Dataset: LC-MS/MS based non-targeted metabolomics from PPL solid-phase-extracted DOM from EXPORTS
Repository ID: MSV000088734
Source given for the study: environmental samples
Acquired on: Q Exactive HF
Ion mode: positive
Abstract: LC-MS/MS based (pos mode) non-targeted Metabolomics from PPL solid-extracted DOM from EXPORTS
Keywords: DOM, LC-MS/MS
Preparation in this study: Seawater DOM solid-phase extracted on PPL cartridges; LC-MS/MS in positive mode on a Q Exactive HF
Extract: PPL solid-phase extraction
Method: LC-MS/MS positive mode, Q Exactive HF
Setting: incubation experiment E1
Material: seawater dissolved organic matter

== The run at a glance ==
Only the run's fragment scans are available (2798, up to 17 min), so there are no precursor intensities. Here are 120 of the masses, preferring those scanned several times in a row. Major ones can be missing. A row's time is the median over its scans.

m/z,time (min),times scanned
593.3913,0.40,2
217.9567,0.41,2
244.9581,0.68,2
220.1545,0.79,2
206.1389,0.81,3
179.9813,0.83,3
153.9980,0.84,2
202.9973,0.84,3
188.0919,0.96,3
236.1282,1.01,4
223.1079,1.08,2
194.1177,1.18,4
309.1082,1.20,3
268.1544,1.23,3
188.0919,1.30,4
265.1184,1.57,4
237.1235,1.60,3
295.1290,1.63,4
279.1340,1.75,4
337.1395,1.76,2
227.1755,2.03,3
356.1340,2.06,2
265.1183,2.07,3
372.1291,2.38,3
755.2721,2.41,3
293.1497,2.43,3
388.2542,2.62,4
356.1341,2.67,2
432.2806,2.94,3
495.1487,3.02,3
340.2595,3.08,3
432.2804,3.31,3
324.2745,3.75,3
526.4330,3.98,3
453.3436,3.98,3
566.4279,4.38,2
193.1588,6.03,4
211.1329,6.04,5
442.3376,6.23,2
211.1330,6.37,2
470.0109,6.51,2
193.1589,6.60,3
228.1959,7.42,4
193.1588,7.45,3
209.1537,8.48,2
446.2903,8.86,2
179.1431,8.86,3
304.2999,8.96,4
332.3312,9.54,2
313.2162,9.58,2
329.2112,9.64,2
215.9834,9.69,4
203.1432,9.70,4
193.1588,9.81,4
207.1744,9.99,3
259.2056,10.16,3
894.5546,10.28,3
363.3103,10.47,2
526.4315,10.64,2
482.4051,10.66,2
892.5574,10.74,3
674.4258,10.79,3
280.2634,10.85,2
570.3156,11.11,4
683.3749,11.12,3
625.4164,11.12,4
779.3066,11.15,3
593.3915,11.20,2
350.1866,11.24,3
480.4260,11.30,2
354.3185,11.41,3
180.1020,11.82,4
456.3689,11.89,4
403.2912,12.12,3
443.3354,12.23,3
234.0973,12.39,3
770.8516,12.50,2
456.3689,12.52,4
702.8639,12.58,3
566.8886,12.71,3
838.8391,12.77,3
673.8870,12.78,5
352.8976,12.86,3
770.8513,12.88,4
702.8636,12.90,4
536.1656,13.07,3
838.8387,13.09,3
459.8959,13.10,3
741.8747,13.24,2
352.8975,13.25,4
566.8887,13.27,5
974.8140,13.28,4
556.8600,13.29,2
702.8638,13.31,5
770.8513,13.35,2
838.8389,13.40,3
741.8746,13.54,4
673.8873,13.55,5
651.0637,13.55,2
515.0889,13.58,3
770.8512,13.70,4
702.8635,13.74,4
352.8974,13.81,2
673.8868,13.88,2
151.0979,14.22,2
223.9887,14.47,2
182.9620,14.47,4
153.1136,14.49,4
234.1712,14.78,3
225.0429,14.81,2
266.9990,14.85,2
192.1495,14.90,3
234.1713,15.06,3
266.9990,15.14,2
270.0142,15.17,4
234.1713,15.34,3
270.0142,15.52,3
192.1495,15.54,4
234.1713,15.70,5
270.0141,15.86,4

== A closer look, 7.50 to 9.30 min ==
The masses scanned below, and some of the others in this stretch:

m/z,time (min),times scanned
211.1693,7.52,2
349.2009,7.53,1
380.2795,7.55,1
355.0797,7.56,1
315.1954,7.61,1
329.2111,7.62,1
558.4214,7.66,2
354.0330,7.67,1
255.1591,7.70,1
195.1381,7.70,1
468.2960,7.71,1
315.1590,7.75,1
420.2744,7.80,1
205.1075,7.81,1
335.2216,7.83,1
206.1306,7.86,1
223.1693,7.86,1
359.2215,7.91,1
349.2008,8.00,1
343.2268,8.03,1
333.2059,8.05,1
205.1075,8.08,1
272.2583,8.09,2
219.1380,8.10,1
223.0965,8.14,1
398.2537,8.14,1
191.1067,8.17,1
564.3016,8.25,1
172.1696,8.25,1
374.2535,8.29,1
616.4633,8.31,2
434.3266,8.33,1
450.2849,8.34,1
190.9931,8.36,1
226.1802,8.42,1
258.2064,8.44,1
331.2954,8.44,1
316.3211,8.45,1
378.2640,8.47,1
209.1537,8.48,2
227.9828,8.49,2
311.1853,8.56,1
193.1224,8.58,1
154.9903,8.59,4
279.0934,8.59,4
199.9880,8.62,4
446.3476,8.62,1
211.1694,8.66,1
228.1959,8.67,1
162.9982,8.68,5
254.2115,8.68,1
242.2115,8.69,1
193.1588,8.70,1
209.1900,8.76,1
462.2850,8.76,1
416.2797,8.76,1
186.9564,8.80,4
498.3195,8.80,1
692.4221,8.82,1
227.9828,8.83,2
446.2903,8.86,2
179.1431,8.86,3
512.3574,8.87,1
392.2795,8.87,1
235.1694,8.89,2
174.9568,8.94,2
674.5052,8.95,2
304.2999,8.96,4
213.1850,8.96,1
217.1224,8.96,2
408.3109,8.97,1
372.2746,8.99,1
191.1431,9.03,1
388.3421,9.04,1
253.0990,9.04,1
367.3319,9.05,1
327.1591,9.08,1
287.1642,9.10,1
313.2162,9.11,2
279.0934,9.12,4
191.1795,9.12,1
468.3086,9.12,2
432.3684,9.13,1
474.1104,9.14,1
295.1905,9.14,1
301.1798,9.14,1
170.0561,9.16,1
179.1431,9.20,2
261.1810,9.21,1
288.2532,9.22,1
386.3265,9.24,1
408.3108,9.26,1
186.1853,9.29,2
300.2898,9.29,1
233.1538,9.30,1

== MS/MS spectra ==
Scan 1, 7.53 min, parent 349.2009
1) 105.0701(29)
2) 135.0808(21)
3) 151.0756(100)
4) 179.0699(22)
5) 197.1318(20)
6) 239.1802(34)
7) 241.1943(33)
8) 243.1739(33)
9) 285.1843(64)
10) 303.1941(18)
C20H29O5+; most likely C20H28O5 as [M+H]+. No structure assigned. Estimated probability 0.94.

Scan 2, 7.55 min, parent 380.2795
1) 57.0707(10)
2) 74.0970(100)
Ion formula C22H38NO4+; adduct and structure open. Estimated probability 0.98.

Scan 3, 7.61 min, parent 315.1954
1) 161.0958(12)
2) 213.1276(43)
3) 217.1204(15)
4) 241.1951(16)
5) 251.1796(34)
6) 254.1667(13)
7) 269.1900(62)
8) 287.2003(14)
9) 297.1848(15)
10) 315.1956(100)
Assigned ions: 269.1900 C19H25O+, 213.1276 C15H17O+. Level 3: related to the [M+H]+ ion of 7-oxo-13-epi-pimara-8,15-dien-18-oic acid, C=CC1(C)CCC2=C(C1)C(=O)CC1C(C)(C(=O)O)CCCC21C, with -H2 (-2.0157 Da). That gives C20H26O3 ([M+H]+). The link is tentative.

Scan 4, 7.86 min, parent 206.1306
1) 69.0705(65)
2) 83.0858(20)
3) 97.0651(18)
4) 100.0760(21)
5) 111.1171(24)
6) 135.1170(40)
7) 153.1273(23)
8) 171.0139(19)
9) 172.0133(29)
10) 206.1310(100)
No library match. Formula: undetermined. Small ions: 135.1170 C10H15+, 111.1171 C8H15+, 100.0760 C5H10NO+, 83.0858 C6H11+, 69.0705 C5H9+.

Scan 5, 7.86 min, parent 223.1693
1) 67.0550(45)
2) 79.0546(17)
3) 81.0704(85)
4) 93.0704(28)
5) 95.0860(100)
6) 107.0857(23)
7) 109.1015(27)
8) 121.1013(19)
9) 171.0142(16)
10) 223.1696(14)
Fragments: 95.0860 C7H11+, 93.0704 C7H9+, 81.0704 C6H9+, 67.0550 C5H7+. Ion formula C14H23O2+; adduct and structure open. Estimated probability 1.00.

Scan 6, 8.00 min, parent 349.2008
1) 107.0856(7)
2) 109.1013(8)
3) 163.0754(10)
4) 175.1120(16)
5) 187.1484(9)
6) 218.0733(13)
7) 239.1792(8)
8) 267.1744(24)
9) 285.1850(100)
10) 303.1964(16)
Peaks explained: 285.1850 C19H25O2+, 267.1744 C19H23O+. C20H29O5+; most likely C20H28O5 as [M+H]+. No structure assigned. Estimated probability 0.95.

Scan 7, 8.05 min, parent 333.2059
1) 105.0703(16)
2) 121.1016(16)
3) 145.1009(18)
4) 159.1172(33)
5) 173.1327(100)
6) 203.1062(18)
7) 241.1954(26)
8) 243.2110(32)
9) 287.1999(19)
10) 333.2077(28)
Assigned product ions: 243.2110 C18H27+, 241.1954 C18H25+, 173.1327 C13H17+, 159.1172 C12H15+, 145.1009 C11H13+, 105.0703 C8H9+. C20H29O4+; most likely C20H28O4 as [M+H]+. No structure assigned. Estimated probability 0.73.

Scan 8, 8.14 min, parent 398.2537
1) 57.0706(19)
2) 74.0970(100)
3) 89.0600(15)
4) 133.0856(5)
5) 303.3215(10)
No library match. Ranked ion formulas (unconfirmed): C21H36NO6+ 0.62. Under C21H36NO6+: assigned ions: 74.0970 C4H12N+, 57.0706 C4H9+.

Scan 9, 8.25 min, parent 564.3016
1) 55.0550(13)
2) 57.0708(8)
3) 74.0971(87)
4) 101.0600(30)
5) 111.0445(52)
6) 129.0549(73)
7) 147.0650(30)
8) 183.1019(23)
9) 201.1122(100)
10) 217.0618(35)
Assigned product ions: 201.1122 C10H17O4+, 129.0549 C6H9O3+. Tentative composition C26H46NO12+. Estimated probability 0.50.

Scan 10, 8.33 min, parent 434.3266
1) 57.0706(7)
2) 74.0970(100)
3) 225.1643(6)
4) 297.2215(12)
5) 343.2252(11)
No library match. Ranked ion formulas (unconfirmed): C26H44NO4+ 0.77. Small ions: 74.0970 C4H12N+.

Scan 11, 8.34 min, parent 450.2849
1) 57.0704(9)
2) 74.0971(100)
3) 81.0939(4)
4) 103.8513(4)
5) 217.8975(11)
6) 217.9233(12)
Tentative composition C25H40NO6+. This scan alone may not settle the call. Estimated probability 0.74.

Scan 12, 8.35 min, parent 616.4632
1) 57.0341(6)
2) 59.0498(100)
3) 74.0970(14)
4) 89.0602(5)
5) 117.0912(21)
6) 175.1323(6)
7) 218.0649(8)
[M+NH4]+ of C30H62O11, probably PPG (10), CC(O)COC(C)COC(C)COC(C)COC(C)COC(C)COC(C)COC(C)COC(C)COC(C)CO. Estimated probability 0.79.
Ranked candidates for C30H62O11 [M+NH4]+: PPG (10), CC(O)COC(C)COC(C)COC(C)COC(C)COC(C)COC(C)COC(C)COC(C)COC(C)CO: 0.79; CC(O)COC(C)COC(C)COC(C)COC(C)COCC(C)OCC(C)OCC(C)OCC(C)OCC(C)O: 0.06; other: 0.15

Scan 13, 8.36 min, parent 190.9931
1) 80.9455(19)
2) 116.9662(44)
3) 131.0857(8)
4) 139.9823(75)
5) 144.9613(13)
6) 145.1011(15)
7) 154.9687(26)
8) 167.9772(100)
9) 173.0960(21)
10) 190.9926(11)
Likely inorganic or metal-containing ion. Estimated probability 0.80.

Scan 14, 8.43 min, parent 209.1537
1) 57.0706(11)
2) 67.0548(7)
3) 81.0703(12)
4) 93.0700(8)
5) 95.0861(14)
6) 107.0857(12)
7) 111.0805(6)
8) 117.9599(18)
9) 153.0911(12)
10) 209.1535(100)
Ion formula C13H21O2+; adduct and structure open. Estimated probability 1.00.

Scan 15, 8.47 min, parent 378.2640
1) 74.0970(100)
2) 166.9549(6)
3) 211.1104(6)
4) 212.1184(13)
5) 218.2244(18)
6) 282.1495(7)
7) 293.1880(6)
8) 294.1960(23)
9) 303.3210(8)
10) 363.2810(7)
Tentative composition C22H36NO4+. This scan alone may not settle the call. Estimated probability 0.77.
Ranked candidates for C22H35NO4 [M+H]+: p-nitrophenyl palmitate, CCCCCCCCCCCCCCCC(=O)Oc1ccc([N+](=O)[O-])cc1: 0.15; 4-[11-(butylamino)-11-oxoundecoxy]benzoic acid, CCCCNC(=O)CCCCCCCCCCOc1ccc(C(=O)O)cc1: 0.03; other: 0.82

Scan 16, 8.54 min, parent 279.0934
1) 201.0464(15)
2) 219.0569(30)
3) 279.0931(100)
Ion formula C18H16OP+; adduct and structure open.

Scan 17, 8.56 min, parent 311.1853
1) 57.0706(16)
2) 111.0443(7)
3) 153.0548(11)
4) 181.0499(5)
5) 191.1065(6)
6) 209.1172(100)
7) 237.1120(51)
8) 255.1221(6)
Assigned ions: 237.1120 C13H17O4+, 209.1172 C12H17O3+, 191.1065 C12H15O2+, 153.0548 C8H9O3+, 111.0443 C6H7O2+, 57.0706 C4H9+. C17H27O5+; most likely C17H26O5 as [M+H]+. No structure assigned. Estimated probability 0.89.

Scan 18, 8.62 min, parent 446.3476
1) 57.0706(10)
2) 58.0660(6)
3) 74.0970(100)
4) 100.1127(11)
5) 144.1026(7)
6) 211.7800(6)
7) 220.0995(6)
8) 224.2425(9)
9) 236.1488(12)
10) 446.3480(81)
Fragment formulas: 100.1127 C6H14N+, 74.0970 C4H12N+. Fragments are those of a lyso-DGTS or lyso-DGTA betaine lipid. Mass fits LDGTS 14:0, C24H47NO6, as [M+H]+.

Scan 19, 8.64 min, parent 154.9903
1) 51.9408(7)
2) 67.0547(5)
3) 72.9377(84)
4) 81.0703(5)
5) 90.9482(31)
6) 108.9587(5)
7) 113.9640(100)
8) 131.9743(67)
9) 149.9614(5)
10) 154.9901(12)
Likely inorganic or metal-containing ion. Estimated probability 0.80.

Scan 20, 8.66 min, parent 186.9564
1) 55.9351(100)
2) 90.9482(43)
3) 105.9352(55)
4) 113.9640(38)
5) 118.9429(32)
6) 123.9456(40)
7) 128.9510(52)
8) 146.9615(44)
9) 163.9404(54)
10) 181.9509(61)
Likely inorganic or metal-containing ion. Estimated probability 0.80.

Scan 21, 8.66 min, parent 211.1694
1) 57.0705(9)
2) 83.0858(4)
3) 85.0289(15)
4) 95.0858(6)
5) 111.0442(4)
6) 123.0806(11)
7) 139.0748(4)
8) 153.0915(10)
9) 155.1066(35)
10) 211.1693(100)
C13H23O2+; most likely C13H22O2 as [M+H]+. No structure assigned. Estimated probability 0.71.

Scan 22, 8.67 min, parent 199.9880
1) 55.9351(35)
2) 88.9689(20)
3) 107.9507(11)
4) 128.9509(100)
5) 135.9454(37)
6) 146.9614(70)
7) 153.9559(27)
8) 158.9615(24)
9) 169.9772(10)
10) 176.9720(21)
Likely inorganic or metal-containing ion. Estimated probability 0.80.

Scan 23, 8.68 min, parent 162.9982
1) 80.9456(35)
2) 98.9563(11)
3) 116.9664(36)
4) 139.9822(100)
Likely inorganic or metal-containing ion. Estimated probability 0.80.

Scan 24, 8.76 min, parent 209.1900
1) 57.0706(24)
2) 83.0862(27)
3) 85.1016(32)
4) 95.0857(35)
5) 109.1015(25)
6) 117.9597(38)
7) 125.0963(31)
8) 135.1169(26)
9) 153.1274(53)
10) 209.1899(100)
Ion formula C14H25O+; adduct and structure open. Estimated probability 1.00.

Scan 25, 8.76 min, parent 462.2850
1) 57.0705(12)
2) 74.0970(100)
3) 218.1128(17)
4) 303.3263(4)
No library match. Formula: undetermined. Small ions: 74.0970 C4H12N+, 57.0705 C4H9+.

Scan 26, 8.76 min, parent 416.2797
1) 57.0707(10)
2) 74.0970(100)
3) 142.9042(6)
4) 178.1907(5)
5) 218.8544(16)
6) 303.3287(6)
Assigned ions: 74.0970 C4H12N+, 57.0707 C4H9+. Tentative composition C25H38NO4+. Estimated probability 0.54.

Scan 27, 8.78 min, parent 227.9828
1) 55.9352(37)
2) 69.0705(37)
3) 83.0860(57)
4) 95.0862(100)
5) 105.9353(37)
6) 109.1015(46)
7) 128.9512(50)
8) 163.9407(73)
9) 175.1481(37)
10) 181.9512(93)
Probably not a sample metabolite as such: iron adduct ion, FeC6H8N2O4+. Estimated probability 0.84.

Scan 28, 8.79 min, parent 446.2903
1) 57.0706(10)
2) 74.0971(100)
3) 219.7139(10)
Tentative composition C26H40NO5+. This ion alone may not settle the call. Estimated probability 0.84.

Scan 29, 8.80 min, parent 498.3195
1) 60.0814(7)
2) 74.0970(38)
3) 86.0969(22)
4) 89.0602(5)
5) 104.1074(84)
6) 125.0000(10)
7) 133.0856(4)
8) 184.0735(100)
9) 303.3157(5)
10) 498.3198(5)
Fragments: 184.0735 C5H15NO4P+, 104.1074 C5H14NO+. C23H49NO8P+; most likely C23H48NO8P as [M+H]+. No structure assigned. Estimated probability 0.88. Likely class: Glycerophospholipids.

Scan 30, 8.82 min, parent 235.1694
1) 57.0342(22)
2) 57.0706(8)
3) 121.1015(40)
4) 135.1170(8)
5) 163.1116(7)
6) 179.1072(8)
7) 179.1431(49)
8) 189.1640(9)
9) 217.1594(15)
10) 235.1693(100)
C15H23O2+; most likely C15H22O2 as [M+H]+. No structure assigned. Estimated probability 0.89.

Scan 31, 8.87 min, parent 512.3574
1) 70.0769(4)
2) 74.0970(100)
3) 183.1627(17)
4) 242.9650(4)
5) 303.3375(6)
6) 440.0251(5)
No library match. Ranked ion formulas (unconfirmed): C28H50NO7+ 0.20. Small ions: 74.0970 C4H12N+.

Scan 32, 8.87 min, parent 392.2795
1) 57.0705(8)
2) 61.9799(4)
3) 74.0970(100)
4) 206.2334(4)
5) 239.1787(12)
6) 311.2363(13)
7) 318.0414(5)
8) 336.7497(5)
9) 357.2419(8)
C23H38NO4+; most likely C23H37NO4 as [M+H]+. No structure assigned. Estimated probability 0.81.
Ranked candidates for C23H37NO4 [M+H]+: methyl 4-[11-(butylamino)-11-oxoundecoxy]benzoate, CCCCNC(=O)CCCCCCCCCCOc1ccc(C(=O)OC)cc1: 0.20; CCN(CC)C(=O)C1CCC2C3CCC(=O)C(C)(CCC(=O)O)C3CCC12C: 0.03; other: 0.77

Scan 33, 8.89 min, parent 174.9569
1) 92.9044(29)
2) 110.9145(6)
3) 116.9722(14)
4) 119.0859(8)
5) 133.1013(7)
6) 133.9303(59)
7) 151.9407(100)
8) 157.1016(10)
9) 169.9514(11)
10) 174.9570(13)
Likely inorganic or metal-containing ion. Estimated probability 0.80.

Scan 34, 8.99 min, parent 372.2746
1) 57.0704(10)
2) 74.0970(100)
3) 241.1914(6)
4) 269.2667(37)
Tentative composition C20H38NO5+. Estimated probability 0.77.

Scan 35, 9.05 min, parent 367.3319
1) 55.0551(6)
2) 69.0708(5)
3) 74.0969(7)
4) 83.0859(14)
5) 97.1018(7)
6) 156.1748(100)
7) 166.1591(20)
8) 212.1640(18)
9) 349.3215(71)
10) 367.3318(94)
C22H43N2O2+; most likely C22H42N2O2 as [M+H]+. No structure assigned. Estimated probability 0.98. Likely class: Lactams.
Ranked candidates for C22H42N2O2 [M+H]+: O=C1CCCCCCCCCCC(=O)NCCCCCCCCCCN1 (in silico): 0.10; other: 0.90

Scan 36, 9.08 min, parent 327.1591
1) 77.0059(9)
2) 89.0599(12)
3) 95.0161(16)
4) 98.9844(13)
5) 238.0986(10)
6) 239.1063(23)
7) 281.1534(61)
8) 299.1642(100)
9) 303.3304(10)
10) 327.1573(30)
Ion formula C20H23O4+; adduct and structure open. Estimated probability 1.00.
Ranked candidates for C20H22O4 [M+H]+: triptonolide, CC(C)c1ccc2c(c1O)C(=O)CC1C3=C(CCC21C)C(=O)OC3: 0.23; CC(C)C1=CC2=CC3OC(=O)C4(C)CCC=C(C2=C(O)C1=O)C34C: 0.11; CC(C)c1cc2c(cc1O)C1(C)CCCC3(C)C(=O)OC(=C31)C2=O: 0.09; Triptoquinonide, CC(C)C1=CC(=O)C2=C(CCC3C4=C(CCC23C)C(=O)OC4)C1=O: 0.05; other: 0.52

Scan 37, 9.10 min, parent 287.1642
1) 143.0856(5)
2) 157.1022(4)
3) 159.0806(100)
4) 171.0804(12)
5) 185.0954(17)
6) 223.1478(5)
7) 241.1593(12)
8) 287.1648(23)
Assigned ions: 241.1593 C17H21O+, 223.1478 C17H19+, 171.0804 C12H11O+, 159.0806 C11H11O+. Level 3: related to the [M+H]+ ion of 1,4a-dimethyl-9-oxo-7-propan-2-yl-3,4,10,10a-tetrahydro-2H-phenanthrene-1-carboxylic acid, CC(C)c1ccc2c(c1)C(=O)CC1C(C)(C(=O)O)CCCC21C, with -C2H4 (-28.0313 Da). That gives C18H22O3 ([M+H]+). The scaffold is a hypothesis.

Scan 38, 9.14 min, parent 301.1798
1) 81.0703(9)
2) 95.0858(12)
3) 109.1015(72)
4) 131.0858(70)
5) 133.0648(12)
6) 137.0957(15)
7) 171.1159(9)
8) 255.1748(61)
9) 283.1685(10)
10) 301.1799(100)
Peaks explained: 255.1748 C18H23O+, 137.0957 C9H13O+, 133.0648 C9H9O+, 131.0858 C10H11+, 109.1015 C8H13+, 95.0858 C7H11+. Ion formula C19H25O3+; adduct and structure open. Estimated probability 1.00.

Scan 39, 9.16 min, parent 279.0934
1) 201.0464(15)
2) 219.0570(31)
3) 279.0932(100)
Ion formula C18H16OP+; adduct and structure open.

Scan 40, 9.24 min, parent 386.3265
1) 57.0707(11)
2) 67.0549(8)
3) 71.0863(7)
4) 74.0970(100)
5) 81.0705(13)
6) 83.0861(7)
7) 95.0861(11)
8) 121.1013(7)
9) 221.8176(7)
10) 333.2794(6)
Fragment formulas: 121.1013 C9H13+, 95.0861 C7H11+, 83.0861 C6H11+, 81.0705 C6H9+, 67.0549 C5H7+, 57.0707 C4H9+. Ion formula C22H44NO4+; adduct and structure open. Estimated probability 0.99.

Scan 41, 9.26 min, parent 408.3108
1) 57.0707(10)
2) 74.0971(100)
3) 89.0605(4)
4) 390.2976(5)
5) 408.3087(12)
Ion formula C24H42NO4+; adduct and structure open. Estimated probability 0.97.

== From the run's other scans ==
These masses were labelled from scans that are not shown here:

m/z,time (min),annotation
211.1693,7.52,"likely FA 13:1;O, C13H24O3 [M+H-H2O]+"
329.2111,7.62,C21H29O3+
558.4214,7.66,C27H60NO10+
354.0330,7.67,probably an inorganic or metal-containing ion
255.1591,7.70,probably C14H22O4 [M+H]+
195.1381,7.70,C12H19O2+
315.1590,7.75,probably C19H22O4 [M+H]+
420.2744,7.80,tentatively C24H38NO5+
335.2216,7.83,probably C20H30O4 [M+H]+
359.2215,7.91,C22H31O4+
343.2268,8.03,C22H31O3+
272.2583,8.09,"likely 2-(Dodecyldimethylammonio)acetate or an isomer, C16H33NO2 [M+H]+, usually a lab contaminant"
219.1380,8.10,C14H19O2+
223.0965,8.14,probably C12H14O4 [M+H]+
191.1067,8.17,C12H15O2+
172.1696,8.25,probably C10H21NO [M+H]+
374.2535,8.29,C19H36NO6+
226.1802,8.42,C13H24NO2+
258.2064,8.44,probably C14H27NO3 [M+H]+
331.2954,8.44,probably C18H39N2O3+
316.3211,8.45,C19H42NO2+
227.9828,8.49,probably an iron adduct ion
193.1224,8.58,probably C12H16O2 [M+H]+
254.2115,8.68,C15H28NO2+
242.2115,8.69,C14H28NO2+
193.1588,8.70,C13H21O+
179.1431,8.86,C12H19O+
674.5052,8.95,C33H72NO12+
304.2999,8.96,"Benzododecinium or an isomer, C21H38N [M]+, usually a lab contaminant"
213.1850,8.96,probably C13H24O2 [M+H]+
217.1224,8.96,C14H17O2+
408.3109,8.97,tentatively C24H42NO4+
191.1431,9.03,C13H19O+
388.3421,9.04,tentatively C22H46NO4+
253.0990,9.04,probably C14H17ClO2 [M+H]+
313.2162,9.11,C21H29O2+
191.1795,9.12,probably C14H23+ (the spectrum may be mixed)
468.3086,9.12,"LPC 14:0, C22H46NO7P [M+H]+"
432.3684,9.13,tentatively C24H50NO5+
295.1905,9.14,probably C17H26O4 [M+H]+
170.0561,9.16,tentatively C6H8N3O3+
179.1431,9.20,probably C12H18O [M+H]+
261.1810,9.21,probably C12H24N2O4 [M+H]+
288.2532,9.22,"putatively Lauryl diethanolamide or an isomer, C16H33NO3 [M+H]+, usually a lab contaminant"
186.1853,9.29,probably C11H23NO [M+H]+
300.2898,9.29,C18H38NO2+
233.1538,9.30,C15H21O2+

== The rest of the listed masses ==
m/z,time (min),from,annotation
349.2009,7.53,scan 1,probably C20H28O5 [M+H]+
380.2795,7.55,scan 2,C22H38NO4+
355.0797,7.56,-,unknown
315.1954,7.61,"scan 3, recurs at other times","probably C20H26O3 [M+H]+ (perhaps background, or a peak's tail)"
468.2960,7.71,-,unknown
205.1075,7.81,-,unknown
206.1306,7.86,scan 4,unknown
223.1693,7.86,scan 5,C14H23O2+
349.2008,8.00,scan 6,probably C20H28O5 [M+H]+
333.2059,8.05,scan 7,probably C20H28O4 [M+H]+
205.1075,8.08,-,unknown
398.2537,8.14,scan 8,unknown
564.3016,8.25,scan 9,tentatively C26H46NO12+
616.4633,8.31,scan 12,"likely PPG (10), C30H62O11 [M+NH4]+, usually a lab contaminant"
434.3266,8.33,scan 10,unknown
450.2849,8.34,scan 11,tentatively C25H40NO6+
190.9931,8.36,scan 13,probably an inorganic or metal-containing ion
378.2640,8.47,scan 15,tentatively C22H36NO4+
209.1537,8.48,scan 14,C13H21O2+
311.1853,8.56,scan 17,probably C17H26O5 [M+H]+
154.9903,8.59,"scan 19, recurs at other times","probably an inorganic or metal-containing ion (perhaps background, or a peak's tail)"
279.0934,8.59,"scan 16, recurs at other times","probably C18H16OP+ (perhaps background, or a peak's tail)"
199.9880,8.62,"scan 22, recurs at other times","probably an inorganic or metal-containing ion (perhaps background, or a peak's tail)"
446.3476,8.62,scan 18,"LDGTS 14:0, C24H47NO6 [M+H]+"
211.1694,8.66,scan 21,probably C13H22O2 [M+H]+
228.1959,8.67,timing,probably [M+NH4]+ of the molecule that gives 211.1694 (C13H22O2)
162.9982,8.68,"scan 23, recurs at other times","probably an inorganic or metal-containing ion (perhaps background, or a peak's tail)"
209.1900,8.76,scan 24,C14H25O+
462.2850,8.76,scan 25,unknown
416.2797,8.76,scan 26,tentatively C25H38NO4+
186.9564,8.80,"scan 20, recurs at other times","probably an inorganic or metal-containing ion (perhaps background, or a peak's tail)"
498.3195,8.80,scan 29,probably C23H48NO8P [M+H]+
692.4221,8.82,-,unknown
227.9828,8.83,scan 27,probably an iron adduct ion
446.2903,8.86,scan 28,tentatively C26H40NO5+
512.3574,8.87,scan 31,unknown
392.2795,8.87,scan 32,probably C23H37NO4 [M+H]+
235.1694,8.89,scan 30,probably C15H22O2 [M+H]+
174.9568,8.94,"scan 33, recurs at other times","probably an inorganic or metal-containing ion (perhaps background, or a peak's tail)"
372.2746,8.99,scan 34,tentatively C20H38NO5+
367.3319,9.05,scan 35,probably C22H42N2O2 [M+H]+
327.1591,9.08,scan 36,C20H23O4+
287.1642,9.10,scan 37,probably C18H22O3 [M+H]+
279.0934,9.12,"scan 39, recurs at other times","probably C18H16OP+ (perhaps background, or a peak's tail)"
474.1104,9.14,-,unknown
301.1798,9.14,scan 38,C19H25O3+
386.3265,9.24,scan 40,C22H44NO4+
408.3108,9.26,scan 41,C24H42NO4+

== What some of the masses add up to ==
- At 8.66 min, 2 masses probably come from one molecule, C13H22O2: 211.1694 [M+H]+ and 228.1959 [M+NH4]+.